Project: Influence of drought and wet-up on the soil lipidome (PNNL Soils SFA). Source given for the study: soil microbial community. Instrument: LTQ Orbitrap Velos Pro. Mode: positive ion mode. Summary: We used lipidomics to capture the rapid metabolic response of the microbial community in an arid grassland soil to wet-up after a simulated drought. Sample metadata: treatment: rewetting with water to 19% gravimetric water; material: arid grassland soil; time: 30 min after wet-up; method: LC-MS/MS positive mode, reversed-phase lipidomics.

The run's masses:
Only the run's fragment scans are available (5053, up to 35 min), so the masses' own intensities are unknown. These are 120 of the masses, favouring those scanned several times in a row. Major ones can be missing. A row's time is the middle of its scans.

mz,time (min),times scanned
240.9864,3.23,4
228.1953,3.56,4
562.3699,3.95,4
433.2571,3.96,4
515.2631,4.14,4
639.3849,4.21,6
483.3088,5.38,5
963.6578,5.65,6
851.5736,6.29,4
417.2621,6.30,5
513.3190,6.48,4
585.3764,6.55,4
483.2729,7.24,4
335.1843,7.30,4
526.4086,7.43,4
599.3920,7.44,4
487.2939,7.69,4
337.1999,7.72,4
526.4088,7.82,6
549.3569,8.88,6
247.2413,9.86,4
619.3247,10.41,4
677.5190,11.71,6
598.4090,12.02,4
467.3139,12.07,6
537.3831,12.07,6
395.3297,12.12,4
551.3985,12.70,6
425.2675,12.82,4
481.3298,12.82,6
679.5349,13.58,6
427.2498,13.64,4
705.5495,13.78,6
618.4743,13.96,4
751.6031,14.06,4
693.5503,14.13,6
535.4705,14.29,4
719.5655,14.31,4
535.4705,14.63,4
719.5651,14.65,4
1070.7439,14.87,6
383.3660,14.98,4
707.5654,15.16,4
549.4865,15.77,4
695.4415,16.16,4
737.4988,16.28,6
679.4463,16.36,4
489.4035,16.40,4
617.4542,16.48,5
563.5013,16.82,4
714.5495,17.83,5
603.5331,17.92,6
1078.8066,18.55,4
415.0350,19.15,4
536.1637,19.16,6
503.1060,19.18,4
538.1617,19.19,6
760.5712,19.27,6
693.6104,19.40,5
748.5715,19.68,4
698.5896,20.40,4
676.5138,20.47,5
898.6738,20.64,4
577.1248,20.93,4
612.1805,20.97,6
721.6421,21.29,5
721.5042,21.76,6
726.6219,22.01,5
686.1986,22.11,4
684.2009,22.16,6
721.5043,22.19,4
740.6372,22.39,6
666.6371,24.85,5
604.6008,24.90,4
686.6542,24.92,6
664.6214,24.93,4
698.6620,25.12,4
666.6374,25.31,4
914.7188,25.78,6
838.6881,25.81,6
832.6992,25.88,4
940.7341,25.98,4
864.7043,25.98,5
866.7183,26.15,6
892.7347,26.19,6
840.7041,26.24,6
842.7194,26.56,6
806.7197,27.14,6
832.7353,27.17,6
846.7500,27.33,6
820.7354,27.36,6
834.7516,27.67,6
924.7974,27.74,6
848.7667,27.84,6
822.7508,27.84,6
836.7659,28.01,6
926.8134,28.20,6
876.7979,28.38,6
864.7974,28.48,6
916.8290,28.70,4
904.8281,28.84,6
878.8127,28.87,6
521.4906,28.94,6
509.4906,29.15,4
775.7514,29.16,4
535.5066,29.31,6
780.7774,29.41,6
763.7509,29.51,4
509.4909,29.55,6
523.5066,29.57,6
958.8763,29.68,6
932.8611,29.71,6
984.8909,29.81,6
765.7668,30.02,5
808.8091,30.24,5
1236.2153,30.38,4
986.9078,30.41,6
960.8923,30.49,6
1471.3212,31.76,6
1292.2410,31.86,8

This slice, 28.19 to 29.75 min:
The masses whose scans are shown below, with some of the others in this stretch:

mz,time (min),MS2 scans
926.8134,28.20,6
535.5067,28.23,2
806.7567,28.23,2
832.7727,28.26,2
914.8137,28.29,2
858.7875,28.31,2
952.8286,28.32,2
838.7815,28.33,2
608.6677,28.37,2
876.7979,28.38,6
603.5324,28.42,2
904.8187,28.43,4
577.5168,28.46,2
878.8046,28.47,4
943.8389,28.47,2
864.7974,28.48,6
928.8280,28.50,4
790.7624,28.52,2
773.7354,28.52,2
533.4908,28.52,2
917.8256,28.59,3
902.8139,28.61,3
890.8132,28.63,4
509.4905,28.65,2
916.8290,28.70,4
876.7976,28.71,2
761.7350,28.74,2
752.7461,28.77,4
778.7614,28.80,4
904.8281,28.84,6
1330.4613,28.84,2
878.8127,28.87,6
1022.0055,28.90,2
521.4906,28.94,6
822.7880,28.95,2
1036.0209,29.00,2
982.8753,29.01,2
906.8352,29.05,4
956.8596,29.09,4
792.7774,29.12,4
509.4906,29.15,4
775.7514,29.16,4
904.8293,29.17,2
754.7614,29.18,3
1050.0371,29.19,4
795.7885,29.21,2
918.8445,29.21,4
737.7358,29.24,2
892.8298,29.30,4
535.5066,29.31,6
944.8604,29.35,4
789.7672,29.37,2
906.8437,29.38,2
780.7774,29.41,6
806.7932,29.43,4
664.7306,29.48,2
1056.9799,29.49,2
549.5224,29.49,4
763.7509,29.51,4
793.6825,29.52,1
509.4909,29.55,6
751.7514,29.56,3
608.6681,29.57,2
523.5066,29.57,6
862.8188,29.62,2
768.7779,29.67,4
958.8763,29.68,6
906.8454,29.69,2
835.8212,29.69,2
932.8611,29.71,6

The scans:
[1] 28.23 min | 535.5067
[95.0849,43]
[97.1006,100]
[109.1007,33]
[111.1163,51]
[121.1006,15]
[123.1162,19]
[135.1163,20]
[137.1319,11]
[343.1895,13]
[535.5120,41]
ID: Candidate ion formulas, none certain: C35H67O3+, score 0.86. Under C35H67O3+: assigned product ions: 137.1319 C10H17+, 135.1163 C10H15+, 123.1162 C9H15+, 121.1006 C9H13+, 111.1163 C8H15+, 109.1007 C8H13+, 97.1006 C7H13+, 95.0849 C7H11+. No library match.

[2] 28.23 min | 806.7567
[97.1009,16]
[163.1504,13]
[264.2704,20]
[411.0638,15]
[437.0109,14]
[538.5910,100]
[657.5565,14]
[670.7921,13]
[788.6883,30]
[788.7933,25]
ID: Best ion formula, uncertain: C51H100NO5+.

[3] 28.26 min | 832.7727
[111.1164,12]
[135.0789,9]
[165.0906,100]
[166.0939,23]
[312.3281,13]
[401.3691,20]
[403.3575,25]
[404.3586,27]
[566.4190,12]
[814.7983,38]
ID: Best ion formula, uncertain: C53H102NO5+. A better scan would help confirm this.

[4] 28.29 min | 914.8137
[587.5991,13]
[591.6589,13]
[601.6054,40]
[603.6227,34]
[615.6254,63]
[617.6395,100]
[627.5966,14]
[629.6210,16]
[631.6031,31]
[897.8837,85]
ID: Best ion formula, uncertain: C58H108NO6+.

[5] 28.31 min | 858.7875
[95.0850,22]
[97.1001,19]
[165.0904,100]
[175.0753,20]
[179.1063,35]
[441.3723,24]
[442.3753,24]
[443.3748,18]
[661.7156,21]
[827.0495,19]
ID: Best ion formula, uncertain: C55H104NO5+. A better scan would help confirm this.
Structure candidates for C55H103NO5 [M+H]+, most likely first:
  CCCCCC=CCCCCCCCC(=O)OCCCCC=CCCCCCCC(=O)NC(CO)C(O)C=CCCCCCCCCCCCCCCCCCCCCCC (0.03)
  CCCCCC=CCCCCCCCC(=O)OCCCCCCCCCCCCCC=CCCCCCCCCCC(=O)NC(CO)C(O)C=CCCCCCCCCCC (0.03)
  CCCCCC=CCCCCCCCC(=O)OCCCCCCCCCCCC=CCCCCCCCCCC(=O)NC(CO)C(O)C=CCCCCCCCCCCCC (0.03)
  CCCCCC=CCCCCCCCC(=O)OCCCCCCCCCCCCCCC=CCCCCCCCCCC(=O)NC(CO)C(O)C=CCCCCCCCCC (0.03)
  none of these (0.88)
Annotated peaks:
  95.0850 C7H11+
  97.1001 C7H13+
  165.0904 C10H13O2+
  175.0753 C11H11O2+
  179.1063 C11H15O2+
  441.3723 C30H49O2+
  443.3748 C29H49NO2+•

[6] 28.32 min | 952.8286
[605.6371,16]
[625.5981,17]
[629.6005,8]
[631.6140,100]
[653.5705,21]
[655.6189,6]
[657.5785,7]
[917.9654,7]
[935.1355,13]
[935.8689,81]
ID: C61H110NO6+; most likely C61H106O6 as [M+NH4]+. No structure assigned. Likely class: Glycerolipids.
Annotated peaks:
  629.6005 C46H77+
  631.6140 C46H79+
  653.5705 C40H77O6+
  655.6189 C41H83O5+
  657.5785 C43H77O4+

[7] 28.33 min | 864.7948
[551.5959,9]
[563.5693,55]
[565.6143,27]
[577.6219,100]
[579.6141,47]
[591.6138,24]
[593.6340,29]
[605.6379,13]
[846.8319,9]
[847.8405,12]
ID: Composition C54H106NO6+; not identified further. A better scan would help confirm this.

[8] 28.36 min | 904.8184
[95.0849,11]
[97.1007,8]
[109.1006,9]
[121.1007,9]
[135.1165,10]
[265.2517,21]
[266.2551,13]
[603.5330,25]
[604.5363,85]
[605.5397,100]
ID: Composition C57H108NO6+; not identified further. The selected precursor is its M+2 isotope peak.

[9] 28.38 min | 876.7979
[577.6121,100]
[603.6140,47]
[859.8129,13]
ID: Composition C55H106NO6+; not identified further. Likely class: Glycerolipids. A better scan would help confirm this.

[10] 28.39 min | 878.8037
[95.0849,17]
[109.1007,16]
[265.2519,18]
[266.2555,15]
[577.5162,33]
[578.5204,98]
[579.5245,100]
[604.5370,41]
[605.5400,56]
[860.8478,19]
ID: Best ion formula, uncertain: C55H106NO6+. The selected precursor is its M+2 isotope peak.

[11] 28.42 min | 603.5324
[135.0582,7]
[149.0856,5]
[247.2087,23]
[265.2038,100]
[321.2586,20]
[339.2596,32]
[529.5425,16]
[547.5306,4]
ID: Composition C39H71O4+; not identified further. A better scan would help confirm this. Some main peaks are unassigned, so the spectrum may be mixed.

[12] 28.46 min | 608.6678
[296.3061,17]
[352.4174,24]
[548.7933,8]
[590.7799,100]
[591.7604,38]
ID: Likely inorganic or metal-containing ion. A better scan would help confirm this.

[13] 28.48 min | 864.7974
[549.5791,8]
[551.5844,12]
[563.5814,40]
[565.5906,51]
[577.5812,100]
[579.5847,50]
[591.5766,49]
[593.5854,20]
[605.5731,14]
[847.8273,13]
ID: Best ion formula, uncertain: C54H106NO6+. A better scan would help confirm this.

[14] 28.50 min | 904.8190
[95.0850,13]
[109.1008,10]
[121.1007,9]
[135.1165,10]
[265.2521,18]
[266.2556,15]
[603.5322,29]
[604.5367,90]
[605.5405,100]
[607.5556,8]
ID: Best ion formula, uncertain: C57H108NO6+. The selected precursor is its M+2 isotope peak.

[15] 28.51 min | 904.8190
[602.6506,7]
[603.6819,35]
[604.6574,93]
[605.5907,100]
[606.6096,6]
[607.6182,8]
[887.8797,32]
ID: Best ion formula, uncertain: C57H108NO6+. The selected precursor is its M+2 isotope peak.

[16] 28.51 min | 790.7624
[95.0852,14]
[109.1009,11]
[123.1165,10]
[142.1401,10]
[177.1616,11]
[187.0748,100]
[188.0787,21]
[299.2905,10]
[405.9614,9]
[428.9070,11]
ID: Best ion formula, uncertain: C51H100NO4+. A better scan would help confirm this.

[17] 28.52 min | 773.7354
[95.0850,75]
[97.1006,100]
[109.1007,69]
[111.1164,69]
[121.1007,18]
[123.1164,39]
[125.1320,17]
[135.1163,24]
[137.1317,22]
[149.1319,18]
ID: Best ion formula, uncertain: C51H97O4+.
Annotated peaks:
  95.0850 C7H11+
  97.1006 C7H13+
  109.1007 C8H13+
  111.1164 C8H15+
  121.1007 C9H13+
  123.1164 C9H15+
  125.1320 C9H17+
  135.1163 C10H15+
  137.1317 C10H17+
  149.1319 C11H17+

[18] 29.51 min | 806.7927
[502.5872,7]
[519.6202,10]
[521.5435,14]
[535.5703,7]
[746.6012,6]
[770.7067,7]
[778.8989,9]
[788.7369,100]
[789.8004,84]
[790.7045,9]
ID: Best ion formula, uncertain: C52H104NO4+. A better scan would help confirm this.

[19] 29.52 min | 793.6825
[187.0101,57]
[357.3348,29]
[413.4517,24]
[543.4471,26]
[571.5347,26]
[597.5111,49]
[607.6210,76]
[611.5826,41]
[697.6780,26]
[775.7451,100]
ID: Composition C56H89O2+; not identified further. A better scan would help confirm this.

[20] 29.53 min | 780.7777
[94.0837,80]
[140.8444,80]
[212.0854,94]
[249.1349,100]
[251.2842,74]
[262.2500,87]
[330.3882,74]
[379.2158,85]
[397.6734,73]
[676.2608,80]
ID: Best ion formula, uncertain: C50H102NO4+. A better scan would help confirm this.

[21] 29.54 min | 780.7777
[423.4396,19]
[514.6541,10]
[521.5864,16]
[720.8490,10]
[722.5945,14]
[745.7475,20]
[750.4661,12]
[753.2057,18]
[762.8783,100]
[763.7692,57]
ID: Best ion formula, uncertain: C50H102NO4+. A better scan would help confirm this.

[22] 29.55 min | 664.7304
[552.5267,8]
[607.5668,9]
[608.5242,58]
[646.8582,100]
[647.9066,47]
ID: Likely inorganic or metal-containing ion.

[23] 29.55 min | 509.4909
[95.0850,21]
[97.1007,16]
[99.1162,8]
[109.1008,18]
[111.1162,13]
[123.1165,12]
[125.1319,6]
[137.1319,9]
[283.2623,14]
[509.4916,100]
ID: Best ion formula, uncertain: C33H65O3+.
Annotated peaks:
  95.0850 C7H11+
  97.1007 C7H13+
  99.1162 C7H15+
  109.1008 C8H13+
  111.1162 C8H15+
  123.1165 C9H15+
  125.1319 C9H17+
  137.1319 C10H17+
  283.2623 C18H35O2+
  509.4916 C33H65O3+ (precursor)

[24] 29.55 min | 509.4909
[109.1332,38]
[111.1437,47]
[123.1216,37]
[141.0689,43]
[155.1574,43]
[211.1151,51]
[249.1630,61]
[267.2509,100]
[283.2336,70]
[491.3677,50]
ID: Best ion formula, uncertain: C33H65O3+. A better scan would help confirm this. Some main peaks are unassigned, so the spectrum may be mixed.

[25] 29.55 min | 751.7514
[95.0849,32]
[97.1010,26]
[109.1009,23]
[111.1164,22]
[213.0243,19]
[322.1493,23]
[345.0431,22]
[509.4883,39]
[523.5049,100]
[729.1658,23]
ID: Best ion formula, uncertain: C49H99O4+.

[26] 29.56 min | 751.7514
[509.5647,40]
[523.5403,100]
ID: Best ion formula, uncertain: C49H99O4+. A better scan would help confirm this.

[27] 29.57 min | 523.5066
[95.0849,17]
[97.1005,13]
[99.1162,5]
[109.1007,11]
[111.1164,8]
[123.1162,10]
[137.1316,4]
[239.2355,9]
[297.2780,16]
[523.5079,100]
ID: Best ion formula, uncertain: C34H67O3+. A better scan would help confirm this.
Annotated peaks:
  95.0849 C7H11+
  97.1005 C7H13+
  99.1162 C7H15+
  109.1007 C8H13+
  111.1164 C8H15+
  123.1162 C9H15+
  137.1316 C10H17+
  239.2355 C16H31O+
  297.2780 C19H37O2+
  523.5079 C34H67O3+ (precursor)

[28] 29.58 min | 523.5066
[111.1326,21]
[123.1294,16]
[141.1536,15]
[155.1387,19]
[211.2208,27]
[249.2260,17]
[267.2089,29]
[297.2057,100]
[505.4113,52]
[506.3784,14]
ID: Best ion formula, uncertain: C34H67O3+. A better scan would help confirm this.

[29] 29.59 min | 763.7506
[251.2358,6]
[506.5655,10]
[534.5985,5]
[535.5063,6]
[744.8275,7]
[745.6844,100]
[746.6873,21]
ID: Best ion formula, uncertain: C50H99O4+. A better scan would help confirm this.

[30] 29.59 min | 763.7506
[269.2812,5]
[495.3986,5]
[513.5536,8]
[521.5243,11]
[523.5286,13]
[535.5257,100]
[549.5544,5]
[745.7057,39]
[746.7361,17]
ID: Best ion formula, uncertain: C50H99O4+. A better scan would help confirm this.

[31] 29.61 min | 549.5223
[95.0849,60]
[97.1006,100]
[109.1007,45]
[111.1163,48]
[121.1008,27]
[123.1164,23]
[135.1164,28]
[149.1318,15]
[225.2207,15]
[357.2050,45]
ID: Best ion formula, uncertain: C36H69O3+.
Annotated peaks:
  95.0849 C7H11+
  97.1006 C7H13+
  109.1007 C8H13+
  111.1163 C8H15+
  121.1008 C9H13+
  123.1164 C9H15+
  135.1164 C10H15+
  149.1318 C11H17+
  225.2207 C15H29O+

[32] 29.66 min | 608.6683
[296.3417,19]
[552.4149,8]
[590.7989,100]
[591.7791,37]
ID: Likely inorganic or metal-containing ion.

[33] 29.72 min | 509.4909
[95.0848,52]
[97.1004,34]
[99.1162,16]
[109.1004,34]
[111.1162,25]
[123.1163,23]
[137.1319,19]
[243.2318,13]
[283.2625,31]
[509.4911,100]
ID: Best ion formula, uncertain: C33H65O3+.
Annotated peaks:
  95.0848 C7H11+
  97.1004 C7H13+
  99.1162 C7H15+
  109.1004 C8H13+
  111.1162 C8H15+
  123.1163 C9H15+
  137.1319 C10H17+
  243.2318 C15H31O2+
  283.2625 C18H35O2+
  509.4911 C33H65O3+ (precursor)

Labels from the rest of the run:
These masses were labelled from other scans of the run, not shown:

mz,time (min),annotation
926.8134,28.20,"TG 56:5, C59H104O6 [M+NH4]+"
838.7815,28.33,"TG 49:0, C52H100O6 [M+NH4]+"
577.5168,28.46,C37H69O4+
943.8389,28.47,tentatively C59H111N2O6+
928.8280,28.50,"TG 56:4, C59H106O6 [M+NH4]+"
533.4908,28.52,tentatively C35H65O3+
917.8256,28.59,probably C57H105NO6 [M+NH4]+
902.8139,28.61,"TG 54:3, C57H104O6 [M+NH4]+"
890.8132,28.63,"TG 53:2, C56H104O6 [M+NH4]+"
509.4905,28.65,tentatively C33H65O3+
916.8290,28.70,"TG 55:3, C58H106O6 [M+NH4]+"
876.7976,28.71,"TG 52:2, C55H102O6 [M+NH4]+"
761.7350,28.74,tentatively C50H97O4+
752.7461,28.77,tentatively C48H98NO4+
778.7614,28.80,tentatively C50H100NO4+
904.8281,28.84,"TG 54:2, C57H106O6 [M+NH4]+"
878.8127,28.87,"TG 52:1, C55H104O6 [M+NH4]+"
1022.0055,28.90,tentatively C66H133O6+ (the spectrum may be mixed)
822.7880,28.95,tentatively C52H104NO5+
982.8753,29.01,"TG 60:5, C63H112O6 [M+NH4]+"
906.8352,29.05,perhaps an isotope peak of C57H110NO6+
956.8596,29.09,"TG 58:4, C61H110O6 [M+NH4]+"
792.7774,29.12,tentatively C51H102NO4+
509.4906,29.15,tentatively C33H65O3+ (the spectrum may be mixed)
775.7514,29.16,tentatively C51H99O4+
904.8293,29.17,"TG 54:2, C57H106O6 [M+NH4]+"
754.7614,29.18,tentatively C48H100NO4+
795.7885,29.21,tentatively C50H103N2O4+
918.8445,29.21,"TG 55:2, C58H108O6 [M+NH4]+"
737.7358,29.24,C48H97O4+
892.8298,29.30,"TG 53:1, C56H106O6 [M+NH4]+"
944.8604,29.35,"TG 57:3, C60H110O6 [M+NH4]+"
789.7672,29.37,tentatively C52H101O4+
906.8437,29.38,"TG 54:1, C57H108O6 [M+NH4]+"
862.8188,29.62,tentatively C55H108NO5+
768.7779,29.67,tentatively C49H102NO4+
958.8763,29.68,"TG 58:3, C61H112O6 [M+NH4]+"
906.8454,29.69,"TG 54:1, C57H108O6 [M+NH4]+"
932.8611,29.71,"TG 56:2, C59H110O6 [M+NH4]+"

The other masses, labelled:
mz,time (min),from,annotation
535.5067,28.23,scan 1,unassigned
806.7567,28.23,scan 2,tentatively C51H100NO5+
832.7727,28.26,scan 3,tentatively C53H102NO5+
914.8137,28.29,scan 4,tentatively C58H108NO6+
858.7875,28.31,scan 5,tentatively C55H104NO5+
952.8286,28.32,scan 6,probably C61H106O6 [M+NH4]+
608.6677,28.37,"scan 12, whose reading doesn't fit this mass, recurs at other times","unassigned (perhaps background, or a peak's tail)"
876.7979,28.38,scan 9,probably C55H106NO6+
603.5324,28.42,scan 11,probably C39H71O4+ (the spectrum may be mixed)
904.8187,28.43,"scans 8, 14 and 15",perhaps an isotope peak of C57H108NO6+
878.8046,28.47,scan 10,perhaps an isotope peak of C55H106NO6+
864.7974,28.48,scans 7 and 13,probably C54H106NO6+
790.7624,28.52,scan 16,tentatively C51H100NO4+
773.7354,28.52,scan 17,tentatively C51H97O4+
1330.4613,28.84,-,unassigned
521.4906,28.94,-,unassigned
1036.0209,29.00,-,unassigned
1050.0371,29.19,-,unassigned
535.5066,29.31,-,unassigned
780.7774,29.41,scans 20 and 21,tentatively C50H102NO4+
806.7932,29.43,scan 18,tentatively C52H104NO4+
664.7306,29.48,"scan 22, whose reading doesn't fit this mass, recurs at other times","unassigned (perhaps background, or a peak's tail)"
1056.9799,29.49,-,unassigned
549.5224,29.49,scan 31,tentatively C36H69O3+
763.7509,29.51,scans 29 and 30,tentatively C50H99O4+
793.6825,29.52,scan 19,probably C56H89O2+
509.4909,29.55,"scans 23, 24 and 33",tentatively C33H65O3+
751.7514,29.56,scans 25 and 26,tentatively C49H99O4+
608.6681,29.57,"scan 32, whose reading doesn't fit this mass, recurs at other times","unassigned (perhaps background, or a peak's tail)"
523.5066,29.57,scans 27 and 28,tentatively C34H67O3+
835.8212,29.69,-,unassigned